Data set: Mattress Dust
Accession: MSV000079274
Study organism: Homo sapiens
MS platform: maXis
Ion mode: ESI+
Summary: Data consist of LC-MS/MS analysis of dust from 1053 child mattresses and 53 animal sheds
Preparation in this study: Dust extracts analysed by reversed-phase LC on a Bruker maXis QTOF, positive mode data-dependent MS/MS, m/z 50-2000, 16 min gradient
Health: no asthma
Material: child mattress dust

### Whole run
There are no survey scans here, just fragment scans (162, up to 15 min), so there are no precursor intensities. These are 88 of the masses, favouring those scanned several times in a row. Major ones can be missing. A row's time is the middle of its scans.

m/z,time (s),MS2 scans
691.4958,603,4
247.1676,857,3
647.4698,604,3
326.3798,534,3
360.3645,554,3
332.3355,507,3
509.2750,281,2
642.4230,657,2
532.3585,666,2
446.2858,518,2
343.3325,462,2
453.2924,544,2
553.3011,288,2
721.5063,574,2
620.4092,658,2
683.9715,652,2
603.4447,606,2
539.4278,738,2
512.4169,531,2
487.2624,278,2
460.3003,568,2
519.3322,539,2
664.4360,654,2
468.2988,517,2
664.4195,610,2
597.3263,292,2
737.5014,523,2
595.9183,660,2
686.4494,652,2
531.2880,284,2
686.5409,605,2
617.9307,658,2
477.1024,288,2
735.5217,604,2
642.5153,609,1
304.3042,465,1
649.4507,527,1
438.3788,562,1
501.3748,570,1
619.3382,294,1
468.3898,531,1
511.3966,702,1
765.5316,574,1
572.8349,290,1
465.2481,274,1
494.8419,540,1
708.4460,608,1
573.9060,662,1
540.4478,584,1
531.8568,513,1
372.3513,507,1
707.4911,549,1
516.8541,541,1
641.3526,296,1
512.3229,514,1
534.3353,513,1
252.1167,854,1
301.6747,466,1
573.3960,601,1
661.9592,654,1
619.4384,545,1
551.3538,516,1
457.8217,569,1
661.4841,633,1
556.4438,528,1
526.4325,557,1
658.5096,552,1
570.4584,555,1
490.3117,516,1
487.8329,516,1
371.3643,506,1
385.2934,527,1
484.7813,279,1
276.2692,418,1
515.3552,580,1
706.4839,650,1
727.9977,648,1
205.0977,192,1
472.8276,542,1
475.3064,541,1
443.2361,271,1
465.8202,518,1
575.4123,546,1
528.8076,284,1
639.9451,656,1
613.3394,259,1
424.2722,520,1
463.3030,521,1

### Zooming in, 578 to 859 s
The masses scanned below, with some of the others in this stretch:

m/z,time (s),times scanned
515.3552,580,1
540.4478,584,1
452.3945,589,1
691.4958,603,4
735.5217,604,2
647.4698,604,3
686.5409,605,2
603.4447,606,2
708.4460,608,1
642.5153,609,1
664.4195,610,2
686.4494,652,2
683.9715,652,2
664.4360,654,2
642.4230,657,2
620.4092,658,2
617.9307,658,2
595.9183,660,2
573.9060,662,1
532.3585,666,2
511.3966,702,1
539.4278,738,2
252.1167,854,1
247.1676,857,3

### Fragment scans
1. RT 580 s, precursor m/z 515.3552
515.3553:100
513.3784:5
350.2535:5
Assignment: Tentative composition C26H52NaO8+. A better scan would help confirm this.

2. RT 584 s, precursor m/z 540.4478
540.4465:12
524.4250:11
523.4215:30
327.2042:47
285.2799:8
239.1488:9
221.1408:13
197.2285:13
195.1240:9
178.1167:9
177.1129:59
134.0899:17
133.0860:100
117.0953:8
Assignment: C28H62NO8+; most likely C28H58O8 as [M+NH4]+. No structure assigned. (p = 0.81). Class: Organooxygen compounds. A better scan would help confirm this.
Possible structures for C28H58O8 [M+NH4]+ (probability):
- 36% CCCCCCCCCCCCCCOCCOCCOCCOCCOCCOCCOCCO
- 64% not listed
Peak formulas, by exact mass:
- 540.4465 C28H62NO8+ (precursor)
- 523.4215 C28H59O8+ (loss of NH3)
- 327.2042 C14H31O8+
- 285.2799 C18H37O2+
- 239.1488 C10H23O6+
- 197.2285 C14H29+
- 195.1240 C8H19O5+

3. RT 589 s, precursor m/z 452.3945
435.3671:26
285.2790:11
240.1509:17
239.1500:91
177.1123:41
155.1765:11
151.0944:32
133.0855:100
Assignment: [M+NH4]+ of C24H50O6; a weak lead is CCCCCCCCCCCCCCOCCOCCOCCOCCOCCO or something close to it. (p = 0.50). Class: Organooxygen compounds.
Possible structures for C24H50O6 [M+NH4]+ (probability):
- 43% CCCCCCCCCCCCCCOCCOCCOCCOCCOCCO
- 5% CCCCCCCCCCCCC(C)OCCOCCOCCOCCOCCO (in silico)
- 52% not listed
Peak formulas, by exact mass:
- 435.3671 C24H51O6+ (loss of NH3)
- 239.1500 C10H23O6+

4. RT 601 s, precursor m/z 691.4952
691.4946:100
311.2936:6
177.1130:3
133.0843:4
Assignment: C35H72NaO11+; most likely C35H72O11 as [M+Na]+. No structure assigned. A better scan would help confirm this. (p = 0.75).
Possible structures for C35H72O11 [M+Na]+ (probability):
- 32% CCCCCCCCCCCCCCCOCCOCCOCCOCCOCCOCCOCCOCCOCCOCCO
- 6% CCCCCCCCCCCCCOCCOCCOCCOCCOCCOCCOCCOCCOCCOCCOCC
- 3% CCCCCCCCCCCCOCC(C)OCC(C)OCC(C)OCCOCCOCCOCCOCCOCCOCCO
- 59% not listed
Peak formulas, by exact mass:
- 691.4946 C35H72NaO11+ (precursor)
- 311.2936 C20H39O2+

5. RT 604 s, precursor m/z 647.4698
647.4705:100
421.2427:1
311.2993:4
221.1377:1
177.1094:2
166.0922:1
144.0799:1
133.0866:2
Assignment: Tentative composition C33H68NaO10+. A better scan would help confirm this.

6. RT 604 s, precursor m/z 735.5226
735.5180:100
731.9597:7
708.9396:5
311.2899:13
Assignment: The ion is C37H76NaO12+. This ion alone may not settle the call.

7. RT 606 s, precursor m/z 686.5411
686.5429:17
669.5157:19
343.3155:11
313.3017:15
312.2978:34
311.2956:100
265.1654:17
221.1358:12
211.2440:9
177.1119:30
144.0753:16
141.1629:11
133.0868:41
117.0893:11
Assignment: Comes out with scan 4, and the two masses fit one molecule, C35H72O11, as [M+Na]+ there and [M+NH4]+ here. [M+NH4]+ of C35H72O11; a weak lead is CCCCCCCCCCCCCCCOCCOCCOCCOCCOCCOCCOCCOCCOCCOCCO or something close to it. (p = 0.52).
Peak formulas, by exact mass:
- 686.5429 C35H76NO11+ (precursor)
- 669.5157 C35H73O11+ (loss of NH3)
- 311.2956 C20H39O2+
- 265.1654 C12H25O6+
- 221.1358 C10H21O5+
- 211.2440 C15H31+
- 141.1629 C10H21+
- 117.0893 C6H13O2+

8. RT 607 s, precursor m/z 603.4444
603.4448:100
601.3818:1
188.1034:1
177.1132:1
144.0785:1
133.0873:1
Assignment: C31H64NaO9+; most likely C31H64O9 as [M+Na]+. No structure assigned. A better scan would help confirm this. (p = 0.77).
Possible structures for C31H64O9 [M+Na]+ (probability):
- 12% CCCCCCCCCCCCCOCCOCCOCCOCCOCCOCCOCCOCCOCC
- 4% CCCCCCCCCCCCCCCOCCOCCOCCOCCOCCOCCOCCOCCO
- 3% CCCCCCCCCCCCOCC(C)OCC(C)OCC(C)OCCOCCOCCOCCOCCO
- 81% not listed

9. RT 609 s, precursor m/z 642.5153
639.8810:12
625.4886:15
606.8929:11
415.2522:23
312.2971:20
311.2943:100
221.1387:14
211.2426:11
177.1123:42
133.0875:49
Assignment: C33H72NO10+; most likely C33H68O10 as [M+NH4]+. No structure assigned. (p = 0.82). Class: Organooxygen compounds.
Possible structures for C33H68O10 [M+NH4]+ (probability):
- 28% CCCCCCCCCCCCCCCOCCOCCOCCOCCOCCOCCOCCOCCOCCO
- 72% not listed
Peak formulas, by exact mass:
- 625.4886 C33H69O10+ (loss of NH3)
- 415.2522 C18H39O10+
- 311.2943 C20H39O2+
- 221.1387 C10H21O5+
- 211.2426 C15H31+

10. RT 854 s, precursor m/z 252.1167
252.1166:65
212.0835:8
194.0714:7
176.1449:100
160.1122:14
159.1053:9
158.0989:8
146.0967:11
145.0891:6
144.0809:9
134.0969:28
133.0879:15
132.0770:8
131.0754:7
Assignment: Ranked ion formulas (unconfirmed): C12H18N3OS+ 0.31.

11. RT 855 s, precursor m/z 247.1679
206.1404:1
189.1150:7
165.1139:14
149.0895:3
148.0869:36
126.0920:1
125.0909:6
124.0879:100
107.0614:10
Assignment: Tentative composition C12H19N6+. (p = 0.74).
Peak formulas, by exact mass:
- 189.1150 C10H13N4+ (loss of C2H6N2)
- 165.1139 C8H13N4+ (loss of C4H6N2)
- 148.0869 C8H10N3+ (loss of C4H9N3)
- 124.0879 C6H10N3+
- 107.0614 C6H7N2+

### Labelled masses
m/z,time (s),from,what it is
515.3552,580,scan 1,tentatively C26H52NaO8+
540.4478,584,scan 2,probably C28H58O8 [M+NH4]+
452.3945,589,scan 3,"tentatively CCCCCCCCCCCCCCOCCOCCOCCOCCOCCO or an isomer, C24H50O6 [M+NH4]+, usually a lab contaminant"
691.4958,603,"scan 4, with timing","probably [M+Na]+ of the molecule that gives 686.5409 (C35H72O11), usually a lab contaminant"
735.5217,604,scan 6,probably C37H76NaO12+
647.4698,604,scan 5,tentatively C33H68NaO10+
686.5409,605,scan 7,"tentatively CCCCCCCCCCCCCCCOCCOCCOCCOCCOCCOCCOCCOCCOCCOCCO or an isomer, C35H72O11 [M+NH4]+, usually a lab contaminant"
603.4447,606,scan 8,probably C31H64O9 [M+Na]+
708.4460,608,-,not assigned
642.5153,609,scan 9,probably C33H68O10 [M+NH4]+
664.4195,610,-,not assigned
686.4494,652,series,"likely an ethoxylated polymer, one of a series with steps of C2H4O"
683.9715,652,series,"likely an ethoxylated polymer, one of a series with steps of C2H4O"
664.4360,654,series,"likely an ethoxylated polymer, one of a series with steps of C2H4O"
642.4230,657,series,"likely an ethoxylated polymer, one of a series with steps of C2H4O"
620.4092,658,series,"likely an ethoxylated polymer, one of a series with steps of C2H4O"
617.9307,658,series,"likely an ethoxylated polymer, one of a series with steps of C2H4O"
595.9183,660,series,"likely an ethoxylated polymer, one of a series with steps of C2H4O"
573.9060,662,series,"likely an ethoxylated polymer, one of a series with steps of C2H4O"
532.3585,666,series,"likely an ethoxylated polymer, one of a series with steps of C2H4O"
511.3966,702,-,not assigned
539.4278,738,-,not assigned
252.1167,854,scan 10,not assigned
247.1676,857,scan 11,tentatively C12H19N6+

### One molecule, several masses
- At 605 s, 2 masses probably come from one molecule, tentatively CCCCCCCCCCCCCCCOCCOCCOCCOCCOCCOCCOCCOCCOCCOCCO or an isomer (C35H72O11), usually a lab contaminant: 686.5409 [M+NH4]+ and 691.4958 [M+Na]+.